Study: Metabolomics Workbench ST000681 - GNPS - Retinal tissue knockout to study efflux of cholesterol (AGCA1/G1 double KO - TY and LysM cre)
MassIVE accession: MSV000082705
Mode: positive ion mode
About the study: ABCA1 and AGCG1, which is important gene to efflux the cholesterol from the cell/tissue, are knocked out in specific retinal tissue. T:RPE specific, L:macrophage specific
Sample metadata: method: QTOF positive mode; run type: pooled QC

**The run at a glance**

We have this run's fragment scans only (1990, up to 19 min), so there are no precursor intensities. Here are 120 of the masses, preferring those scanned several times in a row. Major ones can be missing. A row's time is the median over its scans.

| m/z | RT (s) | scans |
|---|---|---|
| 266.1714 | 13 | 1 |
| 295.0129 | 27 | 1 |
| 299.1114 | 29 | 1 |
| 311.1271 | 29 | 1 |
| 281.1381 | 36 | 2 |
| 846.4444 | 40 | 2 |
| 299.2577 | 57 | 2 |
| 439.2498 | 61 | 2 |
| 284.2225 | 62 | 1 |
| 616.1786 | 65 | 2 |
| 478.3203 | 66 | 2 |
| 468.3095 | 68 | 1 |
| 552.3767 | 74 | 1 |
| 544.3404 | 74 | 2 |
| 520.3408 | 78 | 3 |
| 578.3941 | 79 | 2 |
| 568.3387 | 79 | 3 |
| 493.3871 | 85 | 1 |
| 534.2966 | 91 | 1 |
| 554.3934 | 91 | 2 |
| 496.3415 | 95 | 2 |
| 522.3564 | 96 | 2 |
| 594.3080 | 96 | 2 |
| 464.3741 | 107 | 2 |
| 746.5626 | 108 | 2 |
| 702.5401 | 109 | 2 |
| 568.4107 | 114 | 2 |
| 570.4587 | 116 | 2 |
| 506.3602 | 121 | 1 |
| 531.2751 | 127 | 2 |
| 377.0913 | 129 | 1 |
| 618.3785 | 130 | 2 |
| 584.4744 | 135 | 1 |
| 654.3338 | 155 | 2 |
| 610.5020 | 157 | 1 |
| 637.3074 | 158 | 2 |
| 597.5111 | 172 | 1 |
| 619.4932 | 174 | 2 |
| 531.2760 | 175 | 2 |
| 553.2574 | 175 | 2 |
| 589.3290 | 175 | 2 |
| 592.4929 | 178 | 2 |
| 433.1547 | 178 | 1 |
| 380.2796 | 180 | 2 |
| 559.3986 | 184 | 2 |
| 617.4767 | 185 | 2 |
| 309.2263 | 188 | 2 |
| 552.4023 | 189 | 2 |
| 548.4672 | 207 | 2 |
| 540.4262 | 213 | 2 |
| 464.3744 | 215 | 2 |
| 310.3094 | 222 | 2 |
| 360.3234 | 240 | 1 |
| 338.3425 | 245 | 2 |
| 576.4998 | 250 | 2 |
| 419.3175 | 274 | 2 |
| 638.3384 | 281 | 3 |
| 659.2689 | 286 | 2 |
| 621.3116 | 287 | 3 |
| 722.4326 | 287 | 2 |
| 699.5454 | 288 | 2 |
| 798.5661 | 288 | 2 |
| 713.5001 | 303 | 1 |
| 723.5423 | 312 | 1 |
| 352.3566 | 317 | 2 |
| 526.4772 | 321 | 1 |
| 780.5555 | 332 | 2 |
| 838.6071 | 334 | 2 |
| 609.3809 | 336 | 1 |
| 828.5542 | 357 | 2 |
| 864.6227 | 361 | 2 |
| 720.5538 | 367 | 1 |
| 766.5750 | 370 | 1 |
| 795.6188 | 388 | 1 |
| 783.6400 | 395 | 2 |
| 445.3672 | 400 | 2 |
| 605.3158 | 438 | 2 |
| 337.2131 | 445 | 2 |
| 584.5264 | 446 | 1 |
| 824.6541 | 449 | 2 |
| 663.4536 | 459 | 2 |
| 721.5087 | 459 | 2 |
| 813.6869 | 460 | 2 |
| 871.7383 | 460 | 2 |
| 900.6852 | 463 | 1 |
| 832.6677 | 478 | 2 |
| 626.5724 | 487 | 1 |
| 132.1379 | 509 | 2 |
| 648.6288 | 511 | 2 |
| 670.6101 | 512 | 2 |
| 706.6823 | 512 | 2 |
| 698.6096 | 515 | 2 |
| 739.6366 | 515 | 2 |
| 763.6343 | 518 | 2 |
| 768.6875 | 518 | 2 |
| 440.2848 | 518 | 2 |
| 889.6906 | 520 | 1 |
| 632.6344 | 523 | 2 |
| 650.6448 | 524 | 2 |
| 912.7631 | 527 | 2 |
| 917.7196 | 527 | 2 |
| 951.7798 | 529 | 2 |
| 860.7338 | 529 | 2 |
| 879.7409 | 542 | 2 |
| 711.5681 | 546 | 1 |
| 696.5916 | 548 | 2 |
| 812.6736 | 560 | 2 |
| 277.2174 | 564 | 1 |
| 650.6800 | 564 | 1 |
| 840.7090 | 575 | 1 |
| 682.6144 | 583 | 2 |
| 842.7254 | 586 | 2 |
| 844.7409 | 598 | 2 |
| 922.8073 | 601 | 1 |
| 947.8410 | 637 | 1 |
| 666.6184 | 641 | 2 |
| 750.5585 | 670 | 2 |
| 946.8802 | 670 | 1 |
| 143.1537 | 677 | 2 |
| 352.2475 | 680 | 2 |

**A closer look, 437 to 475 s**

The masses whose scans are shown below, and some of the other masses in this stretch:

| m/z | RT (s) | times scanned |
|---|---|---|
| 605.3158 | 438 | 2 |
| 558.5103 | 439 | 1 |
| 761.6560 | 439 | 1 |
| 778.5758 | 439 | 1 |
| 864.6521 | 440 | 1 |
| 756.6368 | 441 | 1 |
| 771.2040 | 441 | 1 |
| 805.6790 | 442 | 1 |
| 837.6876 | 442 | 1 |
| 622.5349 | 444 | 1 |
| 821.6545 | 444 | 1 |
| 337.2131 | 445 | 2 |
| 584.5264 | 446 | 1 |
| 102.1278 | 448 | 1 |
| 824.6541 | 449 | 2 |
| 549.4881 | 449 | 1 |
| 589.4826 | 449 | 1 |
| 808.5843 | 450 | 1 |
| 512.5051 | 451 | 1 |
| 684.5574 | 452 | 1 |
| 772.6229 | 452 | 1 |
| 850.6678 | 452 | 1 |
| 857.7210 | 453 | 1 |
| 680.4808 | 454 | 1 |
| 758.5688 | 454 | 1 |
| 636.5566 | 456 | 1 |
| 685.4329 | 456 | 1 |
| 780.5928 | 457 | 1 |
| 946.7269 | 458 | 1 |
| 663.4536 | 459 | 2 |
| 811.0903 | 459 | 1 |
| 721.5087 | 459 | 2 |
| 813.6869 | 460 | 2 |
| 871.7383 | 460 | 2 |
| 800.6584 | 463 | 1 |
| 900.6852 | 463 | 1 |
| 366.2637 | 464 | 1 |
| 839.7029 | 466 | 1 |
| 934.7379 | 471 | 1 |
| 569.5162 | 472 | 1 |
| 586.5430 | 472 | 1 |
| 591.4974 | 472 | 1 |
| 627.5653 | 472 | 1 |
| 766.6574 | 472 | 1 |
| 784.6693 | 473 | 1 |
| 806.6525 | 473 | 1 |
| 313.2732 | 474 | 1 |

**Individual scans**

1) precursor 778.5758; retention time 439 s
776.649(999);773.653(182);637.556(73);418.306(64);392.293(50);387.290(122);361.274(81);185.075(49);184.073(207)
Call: Ion formula probably C45H81NO7P+. A better scan would help confirm this.

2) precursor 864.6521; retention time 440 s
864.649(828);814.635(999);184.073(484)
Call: Ion formula probably C50H91NO8P+. A better scan would help confirm this. (p = 0.70).
Peak formulas, by exact mass:
184.073 C5H15NO4P+
814.635 C46H89NO8P+ loss of C4H2
864.649 precursor

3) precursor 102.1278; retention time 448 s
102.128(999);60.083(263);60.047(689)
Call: Ion formula probably C6H16N+.

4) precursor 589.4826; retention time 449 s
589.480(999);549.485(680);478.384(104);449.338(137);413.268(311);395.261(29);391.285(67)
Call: Ion formula probably C35H66NaO5+. (p = 0.70) Class: Glycerolipids.

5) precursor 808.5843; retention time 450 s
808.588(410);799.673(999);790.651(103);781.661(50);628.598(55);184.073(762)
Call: Ion formula probably C44H84NNaO8P+.

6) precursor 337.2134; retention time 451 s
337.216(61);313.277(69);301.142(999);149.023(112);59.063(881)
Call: Reads as metal adduct ion. (p = 0.54)

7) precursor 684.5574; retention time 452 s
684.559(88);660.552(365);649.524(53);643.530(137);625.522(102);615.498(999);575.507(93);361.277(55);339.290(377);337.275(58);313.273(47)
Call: Ion formula probably C43H74NO5+.
Peak formulas, by exact mass:
313.273 C19H37O3+
337.275 C21H37O3+
339.290 C21H39O3+
615.498 C39H67O5+ loss of C4H7N
625.522 C41H69O4+ loss of C2H5NO
643.530 C41H71O5+ loss of C2H3N
684.559 precursor

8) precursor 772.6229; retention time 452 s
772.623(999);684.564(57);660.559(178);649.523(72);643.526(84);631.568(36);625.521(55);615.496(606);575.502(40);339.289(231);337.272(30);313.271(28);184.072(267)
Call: Likely the lipid PC O-36:2 (C44H86NO7P, [M+H]+). (p = 0.74).
Peak formulas, by exact mass:
184.072 C5H15NO4P+
337.272 C21H37O3+
339.289 C21H39O3+
575.502 C37H67O4+
625.521 C41H69O4+
631.568 C41H75O4+
772.623 precursor

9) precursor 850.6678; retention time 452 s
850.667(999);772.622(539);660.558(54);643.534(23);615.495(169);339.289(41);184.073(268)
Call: Ion formula probably C50H93NO7P+. A better scan would help confirm this. (p = 0.72).
Peak formulas, by exact mass:
184.073 C5H15NO4P+
339.289 C21H39O3+
772.622 C44H87NO7P+ loss of C6H6
850.667 precursor

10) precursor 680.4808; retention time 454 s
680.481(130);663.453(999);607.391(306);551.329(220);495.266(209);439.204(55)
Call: [M+NH4]+ of C42H63O4P; best candidate, uncertain: Tris(2,4-di-tert-butylphenyl)phosphate, CC(C)(C)c1ccc(OP(=O)(Oc2ccc(C(C)(C)C)cc2C(C)(C)C)Oc2ccc(C(C)(C)C)cc2C(C)(C)C)c(C(C)(C)C)c1. (p = 0.55). Class: Organic phosphoric acids and derivatives.
Peak formulas, by exact mass:
439.204 C26H32O4P+
495.266 C30H40O4P+
551.329 C34H48O4P+
607.391 C38H56O4P+ loss of C4H11N
663.453 C42H64O4P+ loss of NH3
680.481 precursor
Chance of each structure for C42H63O4P [M+NH4]+:
Tris(2,4-di-tert-butylphenyl)phosphate, CC(C)(C)c1ccc(OP(=O)(Oc2ccc(C(C)(C)C)cc2C(C)(C)C)Oc2ccc(C(C)(C)C)cc2C(C)(C)C)c(C(C)(C)C)c1, p=55%
tris(3,5-ditert-butylphenyl) phosphate, CC(C)(C)c1cc(OP(=O)(Oc2cc(C(C)(C)C)cc(C(C)(C)C)c2)Oc2cc(C(C)(C)C)cc(C(C)(C)C)c2)cc(C(C)(C)C)c1, p=4%
something else, p=41%

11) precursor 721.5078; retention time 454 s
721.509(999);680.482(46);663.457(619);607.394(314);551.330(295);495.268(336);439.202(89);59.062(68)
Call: Ion formula probably C44H70N2O4P+. This ion alone may not settle the call. (p = 0.87).
Peak formulas, by exact mass:
439.202 C26H32O4P+
495.268 C30H40O4P+
551.330 C34H48O4P+
663.457 C42H64O4P+ loss of C2H6N2
680.482 C42H67NO4P+ loss of C2H3N
721.509 precursor

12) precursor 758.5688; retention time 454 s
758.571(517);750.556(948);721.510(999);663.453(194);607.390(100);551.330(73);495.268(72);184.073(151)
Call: Ion formula probably C42H81NO8P+. Much of the strong signal is not assigned to this ion.

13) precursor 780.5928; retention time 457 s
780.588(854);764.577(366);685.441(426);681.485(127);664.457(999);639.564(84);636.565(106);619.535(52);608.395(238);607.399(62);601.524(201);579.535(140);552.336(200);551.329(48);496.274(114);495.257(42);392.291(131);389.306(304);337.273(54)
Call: Ion formula probably C45H83NO7P+.

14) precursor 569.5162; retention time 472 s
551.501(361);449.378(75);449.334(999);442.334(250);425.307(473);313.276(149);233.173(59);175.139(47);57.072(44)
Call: Composition C35H69O5+; not identified further. Much of the strong signal is not assigned to this ion.

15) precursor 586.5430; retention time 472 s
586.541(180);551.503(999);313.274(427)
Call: [M+NH4]+ of DG 16:0_16:0, C35H68O5 (rule-based lipid annotation).
Peak formulas, by exact mass:
313.274 C19H37O3+
551.503 C35H67O4+ loss of H2O + NH3
586.541 precursor

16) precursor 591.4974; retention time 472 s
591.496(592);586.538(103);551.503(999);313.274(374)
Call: Comes out with scan 15, and the two masses fit one molecule, C35H68O5, as [M+NH4]+ there and [M+Na]+ here. The ion is then C35H68NaO5+.
Peak formulas, by exact mass:
313.274 C19H37O3+
591.496 precursor

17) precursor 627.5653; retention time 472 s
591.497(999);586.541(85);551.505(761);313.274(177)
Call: Ion formula probably C37H75N2O5+. This ion alone may not settle the call. Much of the strong signal is not assigned to this ion.

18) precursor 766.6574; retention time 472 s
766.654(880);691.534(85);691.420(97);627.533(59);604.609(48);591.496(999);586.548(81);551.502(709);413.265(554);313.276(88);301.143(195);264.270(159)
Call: Likely the lipid HexCer 40:1;O2 (C46H89NO8, [M+H-H2O]+). (p = 0.74).
Peak formulas, by exact mass:
301.143 C18H21O4+
551.502 C35H67O4+
591.496 C37H67O5+
766.654 precursor

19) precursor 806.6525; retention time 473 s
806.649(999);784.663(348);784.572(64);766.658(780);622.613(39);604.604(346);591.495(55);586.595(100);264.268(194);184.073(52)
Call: Appears at about the same time as scan 18, and together they fit one molecule, C46H89NO8, as [M+H-H2O]+ there and [M+Na]+ here. Likely the lipid HexCer 40:1;O2 (C46H89NO8, [M+Na]+). (p = 0.77).
Peak formulas, by exact mass:
264.268 C18H34N+
586.595 C40H76NO+
604.604 C40H78NO2+
622.613 C40H80NO3+
766.658 C46H88NO7+ loss of HNaO
806.649 precursor

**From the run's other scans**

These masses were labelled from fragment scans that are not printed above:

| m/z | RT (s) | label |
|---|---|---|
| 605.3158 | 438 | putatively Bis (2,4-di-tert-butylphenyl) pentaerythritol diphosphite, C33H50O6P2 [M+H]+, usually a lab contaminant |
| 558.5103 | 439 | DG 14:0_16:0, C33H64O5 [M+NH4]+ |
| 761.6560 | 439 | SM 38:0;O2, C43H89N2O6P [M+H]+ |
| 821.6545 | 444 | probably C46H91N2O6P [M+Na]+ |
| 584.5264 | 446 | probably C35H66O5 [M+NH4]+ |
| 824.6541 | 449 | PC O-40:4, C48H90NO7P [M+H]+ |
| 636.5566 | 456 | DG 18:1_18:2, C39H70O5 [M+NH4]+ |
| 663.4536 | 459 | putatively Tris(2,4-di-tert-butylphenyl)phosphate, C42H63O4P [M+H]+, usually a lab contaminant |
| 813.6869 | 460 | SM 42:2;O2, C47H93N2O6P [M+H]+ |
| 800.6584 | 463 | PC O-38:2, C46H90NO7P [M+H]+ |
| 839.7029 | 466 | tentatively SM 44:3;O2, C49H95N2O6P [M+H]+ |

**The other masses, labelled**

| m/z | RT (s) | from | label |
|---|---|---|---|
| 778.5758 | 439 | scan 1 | tentatively C45H81NO7P+ |
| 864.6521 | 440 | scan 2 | tentatively C50H91NO8P+ |
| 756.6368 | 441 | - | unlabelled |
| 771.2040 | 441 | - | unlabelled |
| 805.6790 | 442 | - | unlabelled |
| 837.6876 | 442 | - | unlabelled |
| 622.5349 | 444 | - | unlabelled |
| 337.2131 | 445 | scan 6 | probably a metal adduct ion |
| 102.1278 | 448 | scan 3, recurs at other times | tentatively C6H16N+ (perhaps background, or a peak's tail) |
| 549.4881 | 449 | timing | probably [M+H-H2O]+ of the molecule that gives 584.5264 (C35H66O5) |
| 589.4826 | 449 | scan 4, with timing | probably [M+Na]+ of the molecule that gives 584.5264 (C35H66O5) |
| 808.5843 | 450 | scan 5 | tentatively C44H84NNaO8P+ |
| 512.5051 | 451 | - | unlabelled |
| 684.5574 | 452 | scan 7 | tentatively C43H74NO5+ |
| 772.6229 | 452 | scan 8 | likely PC O-36:2, C44H86NO7P [M+H]+ |
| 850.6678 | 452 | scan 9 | tentatively C50H93NO7P+ |
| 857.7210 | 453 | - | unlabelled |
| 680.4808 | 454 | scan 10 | tentatively Tris(2,4-di-tert-butylphenyl)phosphate, C42H63O4P [M+NH4]+, usually a lab contaminant |
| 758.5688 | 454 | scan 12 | tentatively C42H81NO8P+ (the spectrum may be mixed) |
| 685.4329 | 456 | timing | probably [M+Na]+ of the molecule that gives 663.4536 (putatively Tris(2,4-di-tert-butylphenyl)phosphate), usually a lab contaminant |
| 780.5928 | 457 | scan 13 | tentatively C45H83NO7P+ |
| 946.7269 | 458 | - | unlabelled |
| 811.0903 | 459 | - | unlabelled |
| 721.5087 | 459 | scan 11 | tentatively C44H70N2O4P+ |
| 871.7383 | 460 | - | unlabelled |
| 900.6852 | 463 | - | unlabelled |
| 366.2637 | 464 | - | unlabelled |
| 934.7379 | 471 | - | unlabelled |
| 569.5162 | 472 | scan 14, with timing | probably [M+H]+ of the molecule that gives 586.5430 (DG 16:0_16:0) |
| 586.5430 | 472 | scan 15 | DG 16:0_16:0, C35H68O5 [M+NH4]+ |
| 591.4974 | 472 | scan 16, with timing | probably [M+Na]+ of the molecule that gives 586.5430 (DG 16:0_16:0) |
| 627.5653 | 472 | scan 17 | tentatively C37H75N2O5+ (the spectrum may be mixed) |
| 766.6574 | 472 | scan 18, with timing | probably [M+H-H2O]+ of the molecule that gives 806.6525 (likely HexCer 40:1;O2) |
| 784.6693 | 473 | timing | probably [M+H]+ of the molecule that gives 806.6525 (likely HexCer 40:1;O2) |
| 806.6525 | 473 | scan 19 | likely HexCer 40:1;O2, C46H89NO8 [M+Na]+ |
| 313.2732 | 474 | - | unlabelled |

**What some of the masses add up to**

- At 446 s, 3 masses probably come from one molecule, C35H66O5: 584.5264 [M+NH4]+, 589.4826 [M+Na]+ and 549.4881 [M+H-H2O]+.
- At 459 s, 2 masses probably come from one molecule, putatively Tris(2,4-di-tert-butylphenyl)phosphate (C42H63O4P), usually a lab contaminant: 663.4536 [M+H]+ and 685.4329 [M+Na]+.
- At 472 s, 3 masses probably come from one molecule, DG 16:0_16:0 (C35H68O5): 586.5430 [M+NH4]+, 569.5162 [M+H]+ and 591.4974 [M+Na]+.
- At 473 s, 3 masses probably come from one molecule, likely HexCer 40:1;O2 (C46H89NO8): 806.6525 [M+Na]+, 784.6693 [M+H]+ and 766.6574 [M+H-H2O]+.